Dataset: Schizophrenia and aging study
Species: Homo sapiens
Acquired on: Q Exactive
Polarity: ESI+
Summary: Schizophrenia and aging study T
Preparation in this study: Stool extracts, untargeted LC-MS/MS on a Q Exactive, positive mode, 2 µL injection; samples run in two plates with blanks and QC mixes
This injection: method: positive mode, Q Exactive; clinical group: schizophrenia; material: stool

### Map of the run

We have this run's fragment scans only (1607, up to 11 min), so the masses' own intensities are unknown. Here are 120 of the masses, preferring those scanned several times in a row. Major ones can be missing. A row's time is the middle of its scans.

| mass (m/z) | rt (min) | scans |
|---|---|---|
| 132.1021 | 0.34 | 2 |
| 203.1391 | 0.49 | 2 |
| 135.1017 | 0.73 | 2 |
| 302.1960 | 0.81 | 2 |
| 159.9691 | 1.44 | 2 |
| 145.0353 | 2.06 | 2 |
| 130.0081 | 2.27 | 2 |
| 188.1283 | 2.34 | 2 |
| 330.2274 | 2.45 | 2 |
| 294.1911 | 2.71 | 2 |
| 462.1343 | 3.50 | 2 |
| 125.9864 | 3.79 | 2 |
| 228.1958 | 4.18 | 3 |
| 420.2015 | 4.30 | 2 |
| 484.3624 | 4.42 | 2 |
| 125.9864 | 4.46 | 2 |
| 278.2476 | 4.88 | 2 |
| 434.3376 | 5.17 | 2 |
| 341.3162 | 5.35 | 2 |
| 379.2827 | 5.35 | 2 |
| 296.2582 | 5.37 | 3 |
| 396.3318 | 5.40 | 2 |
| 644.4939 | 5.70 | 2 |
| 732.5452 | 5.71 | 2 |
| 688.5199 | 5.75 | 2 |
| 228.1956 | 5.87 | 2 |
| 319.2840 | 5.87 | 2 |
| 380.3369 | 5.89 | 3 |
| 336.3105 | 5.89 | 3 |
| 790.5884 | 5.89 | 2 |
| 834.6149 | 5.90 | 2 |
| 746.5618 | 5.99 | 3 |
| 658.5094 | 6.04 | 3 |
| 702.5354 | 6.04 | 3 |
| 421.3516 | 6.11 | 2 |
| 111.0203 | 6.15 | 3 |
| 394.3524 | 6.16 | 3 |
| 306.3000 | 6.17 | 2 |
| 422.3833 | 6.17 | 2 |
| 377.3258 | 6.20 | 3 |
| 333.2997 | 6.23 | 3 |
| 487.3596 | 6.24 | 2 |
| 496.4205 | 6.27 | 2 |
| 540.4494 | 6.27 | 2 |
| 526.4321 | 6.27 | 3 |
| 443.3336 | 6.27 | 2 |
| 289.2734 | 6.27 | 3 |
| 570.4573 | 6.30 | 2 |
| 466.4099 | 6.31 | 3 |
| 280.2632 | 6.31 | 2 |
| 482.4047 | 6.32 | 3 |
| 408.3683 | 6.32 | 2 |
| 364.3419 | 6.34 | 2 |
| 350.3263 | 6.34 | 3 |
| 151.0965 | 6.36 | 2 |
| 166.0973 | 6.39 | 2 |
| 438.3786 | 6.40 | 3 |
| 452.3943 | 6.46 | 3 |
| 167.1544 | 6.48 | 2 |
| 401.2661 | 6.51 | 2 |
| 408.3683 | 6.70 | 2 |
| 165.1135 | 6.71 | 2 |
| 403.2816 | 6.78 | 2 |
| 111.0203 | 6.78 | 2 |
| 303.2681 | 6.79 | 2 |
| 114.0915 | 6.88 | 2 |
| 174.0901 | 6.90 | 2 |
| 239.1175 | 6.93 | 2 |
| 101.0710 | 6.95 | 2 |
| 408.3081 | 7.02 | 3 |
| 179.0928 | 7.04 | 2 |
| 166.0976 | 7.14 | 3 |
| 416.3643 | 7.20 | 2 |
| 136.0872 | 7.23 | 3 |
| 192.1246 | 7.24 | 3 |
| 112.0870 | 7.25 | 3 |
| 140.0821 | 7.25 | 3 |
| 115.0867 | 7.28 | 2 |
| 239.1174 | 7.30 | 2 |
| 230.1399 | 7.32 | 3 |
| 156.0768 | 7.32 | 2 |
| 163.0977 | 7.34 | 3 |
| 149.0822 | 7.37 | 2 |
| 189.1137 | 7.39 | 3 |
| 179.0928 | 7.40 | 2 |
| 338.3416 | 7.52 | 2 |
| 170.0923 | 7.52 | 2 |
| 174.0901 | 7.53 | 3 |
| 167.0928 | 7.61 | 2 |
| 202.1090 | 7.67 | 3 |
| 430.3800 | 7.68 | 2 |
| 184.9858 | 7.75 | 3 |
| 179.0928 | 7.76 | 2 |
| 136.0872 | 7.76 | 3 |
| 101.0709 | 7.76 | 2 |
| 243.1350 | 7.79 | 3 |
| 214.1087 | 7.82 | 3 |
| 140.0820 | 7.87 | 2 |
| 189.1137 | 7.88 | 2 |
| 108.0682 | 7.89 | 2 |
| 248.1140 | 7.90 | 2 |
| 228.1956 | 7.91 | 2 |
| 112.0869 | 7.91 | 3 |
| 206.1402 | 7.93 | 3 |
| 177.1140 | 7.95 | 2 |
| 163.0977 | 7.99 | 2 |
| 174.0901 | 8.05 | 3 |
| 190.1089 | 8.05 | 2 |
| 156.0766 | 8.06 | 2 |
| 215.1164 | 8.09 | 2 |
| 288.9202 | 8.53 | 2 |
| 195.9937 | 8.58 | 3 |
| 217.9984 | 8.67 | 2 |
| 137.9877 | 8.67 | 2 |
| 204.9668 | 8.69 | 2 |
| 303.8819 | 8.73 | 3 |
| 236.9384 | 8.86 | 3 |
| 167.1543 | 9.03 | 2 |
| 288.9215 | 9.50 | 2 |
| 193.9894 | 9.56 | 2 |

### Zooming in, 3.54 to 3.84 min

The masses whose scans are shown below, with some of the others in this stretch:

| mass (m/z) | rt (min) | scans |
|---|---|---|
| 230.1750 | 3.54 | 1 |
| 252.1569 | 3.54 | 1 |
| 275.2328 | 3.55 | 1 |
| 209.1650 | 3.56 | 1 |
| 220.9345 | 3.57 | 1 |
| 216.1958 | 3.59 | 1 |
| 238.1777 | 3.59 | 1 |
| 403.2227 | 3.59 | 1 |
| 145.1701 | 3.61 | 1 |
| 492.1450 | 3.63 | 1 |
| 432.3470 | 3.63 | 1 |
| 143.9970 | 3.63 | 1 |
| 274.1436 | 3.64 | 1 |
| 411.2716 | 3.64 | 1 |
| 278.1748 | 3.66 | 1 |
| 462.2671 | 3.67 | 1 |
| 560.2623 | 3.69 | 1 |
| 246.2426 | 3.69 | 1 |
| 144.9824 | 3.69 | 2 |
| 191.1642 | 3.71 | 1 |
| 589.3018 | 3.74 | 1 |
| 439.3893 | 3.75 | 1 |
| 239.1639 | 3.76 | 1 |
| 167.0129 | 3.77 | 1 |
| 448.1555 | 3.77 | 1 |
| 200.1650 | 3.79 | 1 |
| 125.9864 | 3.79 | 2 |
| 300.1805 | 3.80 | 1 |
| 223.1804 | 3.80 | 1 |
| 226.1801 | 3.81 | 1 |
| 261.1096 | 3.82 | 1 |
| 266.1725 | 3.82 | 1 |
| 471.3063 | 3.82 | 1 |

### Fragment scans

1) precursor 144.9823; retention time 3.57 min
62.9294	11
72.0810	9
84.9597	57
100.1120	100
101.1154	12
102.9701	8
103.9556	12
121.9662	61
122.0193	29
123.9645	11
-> Likely inorganic or metal-containing ion.

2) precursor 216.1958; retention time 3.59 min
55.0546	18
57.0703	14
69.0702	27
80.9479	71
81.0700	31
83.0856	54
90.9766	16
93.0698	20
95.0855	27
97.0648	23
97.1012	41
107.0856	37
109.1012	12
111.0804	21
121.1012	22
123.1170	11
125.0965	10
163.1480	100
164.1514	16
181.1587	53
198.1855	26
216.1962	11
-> The ion is C12H26NO2+.
Ranked candidates for C12H25NO2 [M+H]+: 12-hydroxydodecanamide, NC(=O)CCCCCCCCCCCO (0.15) | 3-hydroxydodecanamide, CCCCCCCCCC(O)CC(N)=O (0.07) | none of these (0.78)
Annotated peaks: m/z 55.0546 C4H7+ | m/z 57.0703 C4H9+ | m/z 69.0702 C5H9+ | m/z 81.0700 C6H9+ | m/z 83.0856 C6H11+ | m/z 93.0698 C7H9+ | m/z 95.0855 C7H11+ | m/z 97.0648 C6H9O+ | m/z 97.1012 C7H13+ | m/z 107.0856 C8H11+ | m/z 109.1012 C8H13+ | m/z 111.0804 C7H11O+ | m/z 121.1012 C9H13+ | m/z 123.1170 C9H15+ | m/z 163.1480 C12H19+ (loss of 2 H2O + NH3) | m/z 181.1587 C12H21O+ (loss of H2O + NH3) | m/z 198.1855 C12H24NO+ (loss of H2O) | m/z 216.1962 precursor

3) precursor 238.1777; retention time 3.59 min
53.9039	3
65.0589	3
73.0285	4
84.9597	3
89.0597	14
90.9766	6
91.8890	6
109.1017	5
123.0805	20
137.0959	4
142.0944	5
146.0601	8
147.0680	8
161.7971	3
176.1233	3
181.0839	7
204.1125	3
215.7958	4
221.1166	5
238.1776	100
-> The ion is C12H25NNaO2+. This ion alone may not settle the call.

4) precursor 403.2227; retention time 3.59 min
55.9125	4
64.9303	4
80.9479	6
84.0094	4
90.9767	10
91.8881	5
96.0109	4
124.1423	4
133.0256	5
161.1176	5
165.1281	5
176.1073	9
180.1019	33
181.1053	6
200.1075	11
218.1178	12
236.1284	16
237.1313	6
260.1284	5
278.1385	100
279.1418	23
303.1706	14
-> Best ion formula, uncertain: C22H31N2O5+. This scan alone may not settle the call.
Annotated peaks: m/z 161.1176 C8H17O3+ | m/z 165.1281 C11H17O+ | m/z 176.1073 C11H14NO+ | m/z 180.1019 C10H14NO2+ | m/z 200.1075 C13H14NO+ | m/z 218.1178 C13H16NO2+ | m/z 236.1284 C13H18NO3+ | m/z 260.1284 C15H18NO3+ | m/z 278.1385 C15H20NO4+ | m/z 303.1706 C17H23N2O3+

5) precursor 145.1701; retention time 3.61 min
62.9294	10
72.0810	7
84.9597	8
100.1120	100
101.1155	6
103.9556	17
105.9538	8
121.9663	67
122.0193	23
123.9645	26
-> Ion C8H21N2+, likely [M+H]+ of C8H20N2; structure open. Much of the strong signal is not assigned to this ion.

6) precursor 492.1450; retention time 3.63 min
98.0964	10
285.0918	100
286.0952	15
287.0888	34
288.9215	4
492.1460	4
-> Ranked ion formulas (unconfirmed): C20H31NO9PS+ 0.08. Fragments with one fitting formula: 98.0964 C6H12N+.

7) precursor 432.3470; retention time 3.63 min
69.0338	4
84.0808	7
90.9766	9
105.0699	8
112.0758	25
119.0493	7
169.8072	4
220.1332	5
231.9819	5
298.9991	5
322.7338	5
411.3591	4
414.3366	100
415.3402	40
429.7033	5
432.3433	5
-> [M+H]+ of C27H45NO3; a weak lead is CC1CNC2C(C)C3C(CC4C5CCC6CC(O)CCC6(C)C5CCC43C)OC2(O)C1 or something close to it.
Ranked candidates for C27H45NO3 [M+H]+: CC1CNC2C(C)C3C(CC4C5CCC6CC(O)CCC6(C)C5CCC43C)OC2(O)C1 (0.35) | CC1CNC2(CC1O)OC1CC3C4CCC5CC(O)CCC5(C)C4CCC3(C)C1C2C (0.06) | Peimine, CC1CCC2N(C1)CC1C3CC4C(CC(O)C5CC(O)CCC54C)C3CCC1C2(C)O (0.03) | none of these (0.56)
Annotated peaks: m/z 69.0338 C4H5O+ | m/z 84.0808 C5H10N+ | m/z 105.0699 C8H9+ | m/z 112.0758 C6H10NO+ | m/z 119.0493 C8H7O+ | m/z 220.1332 C13H18NO2+ | m/z 414.3366 C27H44NO2+ (loss of H2O) | m/z 432.3433 precursor

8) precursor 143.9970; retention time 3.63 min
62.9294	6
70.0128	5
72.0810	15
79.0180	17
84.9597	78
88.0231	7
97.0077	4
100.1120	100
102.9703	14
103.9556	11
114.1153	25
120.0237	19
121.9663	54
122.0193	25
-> Fragments with one fitting formula: 79.0180 C5H3O+.

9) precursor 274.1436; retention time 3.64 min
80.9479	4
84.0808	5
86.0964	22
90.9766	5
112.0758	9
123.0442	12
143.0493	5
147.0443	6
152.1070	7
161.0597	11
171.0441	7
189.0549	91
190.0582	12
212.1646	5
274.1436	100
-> [M+H]+ of C16H19NO3; best candidate, uncertain: O=C(C=CC=Cc1ccc(O)c(O)c1)N1CCCCC1.
Ranked candidates for C16H19NO3 [M+H]+: O=C(C=CC=Cc1ccc(O)c(O)c1)N1CCCCC1 (0.65) | none of these (0.35)
Annotated peaks: m/z 84.0808 C5H10N+ | m/z 86.0964 C5H12N+ | m/z 112.0758 C6H10NO+ | m/z 123.0442 C7H7O2+ | m/z 143.0493 C10H7O+ | m/z 147.0443 C9H7O2+ | m/z 152.1070 C9H14NO+ | m/z 161.0597 C10H9O2+ | m/z 171.0441 C11H7O2+ | m/z 189.0549 C11H9O3+ (loss of C5H11N) | m/z 274.1436 precursor

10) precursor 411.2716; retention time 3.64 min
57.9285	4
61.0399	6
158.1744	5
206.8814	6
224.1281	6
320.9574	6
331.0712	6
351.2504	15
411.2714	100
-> Best ion formula, uncertain: C21H40NaO6+. This ion alone may not settle the call.

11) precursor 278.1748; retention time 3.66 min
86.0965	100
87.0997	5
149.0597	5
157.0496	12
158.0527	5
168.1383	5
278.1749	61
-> [M+H]+ of C16H23NO3, probably O=C(CCCCc1ccc(O)c(O)c1)N1CCCCC1. Likely class: Piperidines.
Ranked candidates for C16H23NO3 [M+H]+: O=C(CCCCc1ccc(O)c(O)c1)N1CCCCC1 (0.78) | none of these (0.22)
Annotated peaks: m/z 86.0965 C5H12N+ (piece *N1CCCCC1) | m/z 149.0597 C9H9O2+ | m/z 168.1383 C10H18NO+ (piece *CCCCC(=O)N1CCCCC1) | m/z 278.1749 precursor

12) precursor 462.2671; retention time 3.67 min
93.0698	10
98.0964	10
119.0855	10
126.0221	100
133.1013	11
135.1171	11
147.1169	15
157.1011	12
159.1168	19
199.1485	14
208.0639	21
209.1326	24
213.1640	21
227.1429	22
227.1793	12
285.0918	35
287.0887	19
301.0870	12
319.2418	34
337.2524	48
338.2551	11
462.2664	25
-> Best ion formula, uncertain: C26H40NO4S+.
Annotated peaks: m/z 93.0698 C7H9+ | m/z 98.0964 C6H12N+ | m/z 119.0855 C9H11+ | m/z 126.0221 C2H8NO3S+ | m/z 133.1013 C10H13+ | m/z 135.1171 C10H15+ | m/z 147.1169 C11H15+ | m/z 157.1011 C12H13+ | m/z 159.1168 C12H15+ | m/z 199.1485 C15H19+ | m/z 208.0639 C7H14NO4S+ | m/z 209.1326 C16H17+ | m/z 213.1640 C16H21+ | m/z 227.1429 C16H19O+ | m/z 227.1793 C17H23+ | m/z 319.2418 C24H31+ | m/z 337.2524 C24H33O+ | m/z 462.2664 precursor

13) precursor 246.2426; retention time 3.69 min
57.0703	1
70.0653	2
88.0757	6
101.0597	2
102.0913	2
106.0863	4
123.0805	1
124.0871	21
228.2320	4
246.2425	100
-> The ion is C14H32NO2+.

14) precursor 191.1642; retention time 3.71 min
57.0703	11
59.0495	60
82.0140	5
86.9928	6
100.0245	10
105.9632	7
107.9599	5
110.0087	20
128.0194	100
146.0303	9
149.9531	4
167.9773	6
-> Ion C10H23O3+, likely [M+H]+ of C10H22O3; structure open. Much of the strong signal is not assigned to this ion.

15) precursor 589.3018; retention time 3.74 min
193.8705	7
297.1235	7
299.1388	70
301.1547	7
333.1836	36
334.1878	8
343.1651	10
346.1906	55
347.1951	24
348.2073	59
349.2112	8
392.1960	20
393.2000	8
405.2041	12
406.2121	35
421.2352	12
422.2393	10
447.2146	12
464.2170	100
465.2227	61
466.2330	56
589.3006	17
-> Ion C33H41N4O6+, likely [M+H]+ of C33H40N4O6; structure open. Likely class: Tetrapyrroles and derivatives.
Ranked candidates for C33H40N4O6 [M+H]+: CC=C1C(=CC2=NC(=Cc3[nH]c(CC4NC(=O)C(CC)=C4C)c(C)c3CCC(=O)O)C(CCC(=O)O)=C2C)NC(=O)C1C (in silico) (0.13) | none of these (0.87)
Annotated peaks: m/z 297.1235 C17H17N2O3+ | m/z 299.1388 C17H19N2O3+ | m/z 301.1547 C17H21N2O3+ | m/z 333.1836 C21H23N3O+• | m/z 343.1651 C19H23N2O4+ | m/z 346.1906 C22H24N3O+ | m/z 348.2073 C22H26N3O+ | m/z 392.1960 C23H26N3O3+ | m/z 405.2041 C24H27N3O3+• | m/z 406.2121 C24H28N3O3+ | m/z 421.2352 C25H31N3O3+• | m/z 447.2146 C26H29N3O4+• | m/z 464.2170 C26H30N3O5+ | m/z 466.2330 C26H32N3O5+ | m/z 589.3006 precursor

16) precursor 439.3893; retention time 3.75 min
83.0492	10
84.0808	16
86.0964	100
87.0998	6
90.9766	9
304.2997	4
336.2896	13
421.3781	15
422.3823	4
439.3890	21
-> Ion C26H51N2O3+, likely [M+H]+ of C26H50N2O3; structure open.
Annotated peaks: m/z 83.0492 C5H7O+ | m/z 84.0808 C5H10N+ | m/z 86.0964 C5H12N+ | m/z 304.2997 C21H38N+ | m/z 336.2896 C21H38NO2+ | m/z 421.3781 C26H49N2O2+ (loss of H2O) | m/z 439.3890 precursor

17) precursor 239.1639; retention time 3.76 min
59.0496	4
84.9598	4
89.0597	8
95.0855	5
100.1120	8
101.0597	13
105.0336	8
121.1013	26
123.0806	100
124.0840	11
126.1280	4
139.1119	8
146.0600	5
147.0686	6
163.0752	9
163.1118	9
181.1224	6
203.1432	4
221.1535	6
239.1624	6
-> The ion is C14H23O3+.
Annotated peaks: m/z 59.0496 C3H7O+ | m/z 95.0855 C7H11+ | m/z 101.0597 C5H9O2+ | m/z 105.0336 C7H5O+ | m/z 121.1013 C9H13+ | m/z 123.0806 C8H11O+ | m/z 139.1119 C9H15O+ | m/z 163.1118 C11H15O+ (loss of C3H8O2) | m/z 181.1224 C11H17O2+ (loss of C3H6O) | m/z 203.1432 C14H19O+ (loss of 2 H2O) | m/z 221.1535 C14H21O2+ (loss of H2O) | m/z 239.1624 precursor

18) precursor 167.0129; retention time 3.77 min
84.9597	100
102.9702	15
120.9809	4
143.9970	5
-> Likely inorganic or metal-containing ion.

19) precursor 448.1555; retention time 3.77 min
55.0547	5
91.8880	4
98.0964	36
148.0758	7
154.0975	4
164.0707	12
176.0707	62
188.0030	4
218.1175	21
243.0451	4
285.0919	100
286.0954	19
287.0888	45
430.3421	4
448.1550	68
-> [M+H]+ of C23H27Cl2N3O2, probably Aripiprazole, O=C1CCc2ccc(OCCCCN3CCN(c4cccc(Cl)c4Cl)CC3)cc2N1.
Ranked candidates for C23H27Cl2N3O2 [M+H]+: Aripiprazole, O=C1CCc2ccc(OCCCCN3CCN(c4cccc(Cl)c4Cl)CC3)cc2N1 (0.88) | none of these (0.12)
Annotated peaks: m/z 55.0547 C4H7+ | m/z 98.0964 C6H12N+ | m/z 148.0758 C9H10NO+ (piece *c1ccc2c(c1)NC(=O)CC2) | m/z 154.0975 C7H12N3O+ | m/z 164.0707 C9H10NO2+ (piece *Oc1ccc2c(c1)NC(=O)CC2) | m/z 176.0707 C10H10NO2+ (piece *COc1ccc2c(c1)NC(=O)CC2) | m/z 188.0030 C8H8Cl2N+ | m/z 218.1175 C13H16NO2+ (piece *CCCCOc1ccc2c(c1)NC(=O)CC2) | m/z 285.0919 C14H19Cl2N2+ (piece *CCCCN1CCN(c2cccc(Cl)c2Cl)CC1) | m/z 448.1550 precursor

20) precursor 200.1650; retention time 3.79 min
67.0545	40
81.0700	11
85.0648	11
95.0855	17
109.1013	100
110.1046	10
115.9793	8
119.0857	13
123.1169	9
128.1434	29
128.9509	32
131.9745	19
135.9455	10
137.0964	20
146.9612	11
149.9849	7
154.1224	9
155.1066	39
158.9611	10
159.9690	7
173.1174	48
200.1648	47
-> Best ion formula, uncertain: C11H22NO2+. The call may need more than this one scan.
Annotated peaks: m/z 67.0545 C5H7+ | m/z 81.0700 C6H9+ | m/z 85.0648 C5H9O+ | m/z 95.0855 C7H11+ | m/z 109.1013 C8H13+ (loss of C3H9NO2) | m/z 119.0857 C9H11+ | m/z 123.1169 C9H15+ (loss of C2H7NO2) | m/z 137.0964 C9H13O+ | m/z 154.1224 C9H16NO+ (loss of C2H6O) | m/z 155.1066 C9H15O2+ (loss of C2H7N) | m/z 200.1648 precursor

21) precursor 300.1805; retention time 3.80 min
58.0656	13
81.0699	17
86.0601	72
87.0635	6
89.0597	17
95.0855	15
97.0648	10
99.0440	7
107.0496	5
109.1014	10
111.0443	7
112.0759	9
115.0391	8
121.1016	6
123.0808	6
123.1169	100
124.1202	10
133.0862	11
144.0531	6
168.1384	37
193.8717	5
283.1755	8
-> The ion is C15H26NO5+.
Annotated peaks: m/z 58.0656 C3H8N+ | m/z 81.0699 C6H9+ | m/z 86.0601 C4H8NO+ | m/z 89.0597 C4H9O2+ | m/z 95.0855 C7H11+ | m/z 97.0648 C6H9O+ | m/z 99.0440 C5H7O2+ | m/z 107.0496 C7H7O+ | m/z 109.1014 C8H13+ | m/z 111.0443 C6H7O2+ | m/z 112.0759 C6H10NO+ | m/z 115.0391 C5H7O3+ | m/z 121.1016 C9H13+ | m/z 123.0808 C8H11O+ | m/z 123.1169 C9H15+ | m/z 133.0862 C6H13O3+ | m/z 168.1384 C10H18NO+

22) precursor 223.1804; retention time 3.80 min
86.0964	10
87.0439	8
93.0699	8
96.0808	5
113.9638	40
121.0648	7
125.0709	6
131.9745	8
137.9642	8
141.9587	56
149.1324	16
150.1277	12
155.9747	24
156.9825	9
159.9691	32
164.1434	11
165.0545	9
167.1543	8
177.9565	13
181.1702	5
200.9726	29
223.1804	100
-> Best ion formula, uncertain: C13H23N2O+. This scan alone may not settle the call. Much of the strong signal is not assigned to this ion.

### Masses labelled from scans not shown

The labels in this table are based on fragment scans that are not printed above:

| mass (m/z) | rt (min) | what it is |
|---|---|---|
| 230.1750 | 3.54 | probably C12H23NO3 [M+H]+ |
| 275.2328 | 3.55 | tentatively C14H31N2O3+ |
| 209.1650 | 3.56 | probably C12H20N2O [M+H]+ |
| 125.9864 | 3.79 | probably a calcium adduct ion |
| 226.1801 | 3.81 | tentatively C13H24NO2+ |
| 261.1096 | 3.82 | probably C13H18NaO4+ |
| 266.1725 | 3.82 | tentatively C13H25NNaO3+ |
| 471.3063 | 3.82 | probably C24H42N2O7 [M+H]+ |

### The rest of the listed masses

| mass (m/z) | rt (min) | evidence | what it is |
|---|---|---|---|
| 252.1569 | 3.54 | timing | probably [M+Na]+ of the molecule that gives 230.1750 (C12H23NO3) |
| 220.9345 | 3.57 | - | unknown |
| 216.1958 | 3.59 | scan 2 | C12H26NO2+ |
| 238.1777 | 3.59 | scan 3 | probably C12H25NNaO2+ |
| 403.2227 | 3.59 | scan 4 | tentatively C22H31N2O5+ |
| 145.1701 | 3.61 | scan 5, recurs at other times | probably C8H20N2 [M+H]+ (the spectrum may be mixed) (perhaps background, or a peak's tail) |
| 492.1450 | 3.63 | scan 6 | unknown |
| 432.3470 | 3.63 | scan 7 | tentatively CC1CNC2C(C)C3C(CC4C5CCC6CC(O)CCC6(C)C5CCC43C)OC2(O)C1 or an isomer, C27H45NO3 [M+H]+ |
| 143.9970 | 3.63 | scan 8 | unknown |
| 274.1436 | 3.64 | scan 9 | tentatively O=C(C=CC=Cc1ccc(O)c(O)c1)N1CCCCC1, C16H19NO3 [M+H]+ |
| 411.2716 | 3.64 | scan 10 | tentatively C21H40NaO6+ |
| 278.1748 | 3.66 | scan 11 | likely O=C(CCCCc1ccc(O)c(O)c1)N1CCCCC1, C16H23NO3 [M+H]+ |
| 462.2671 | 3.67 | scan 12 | tentatively C26H40NO4S+ |
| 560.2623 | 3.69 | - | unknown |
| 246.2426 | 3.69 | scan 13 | probably C14H32NO2+ |
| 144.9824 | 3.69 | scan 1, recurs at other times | probably an inorganic or metal-containing ion (perhaps background, or a peak's tail) |
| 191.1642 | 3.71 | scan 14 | probably C10H22O3 [M+H]+ (the spectrum may be mixed) |
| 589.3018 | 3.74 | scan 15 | probably C33H40N4O6 [M+H]+ |
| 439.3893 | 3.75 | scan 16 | probably C26H50N2O3 [M+H]+ |
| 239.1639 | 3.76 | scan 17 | C14H23O3+ |
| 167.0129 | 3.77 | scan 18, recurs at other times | probably an inorganic or metal-containing ion (perhaps background, or a peak's tail) |
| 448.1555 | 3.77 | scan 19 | likely Aripiprazole, C23H27Cl2N3O2 [M+H]+ |
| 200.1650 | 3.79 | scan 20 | tentatively C11H22NO2+ |
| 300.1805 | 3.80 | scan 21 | C15H26NO5+ |
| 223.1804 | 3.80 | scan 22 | tentatively C13H23N2O+ (the spectrum may be mixed) |

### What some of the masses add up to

- At 3.54 min, 2 masses probably come from one molecule, C12H23NO3: 230.1750 [M+H]+ and 252.1569 [M+Na]+.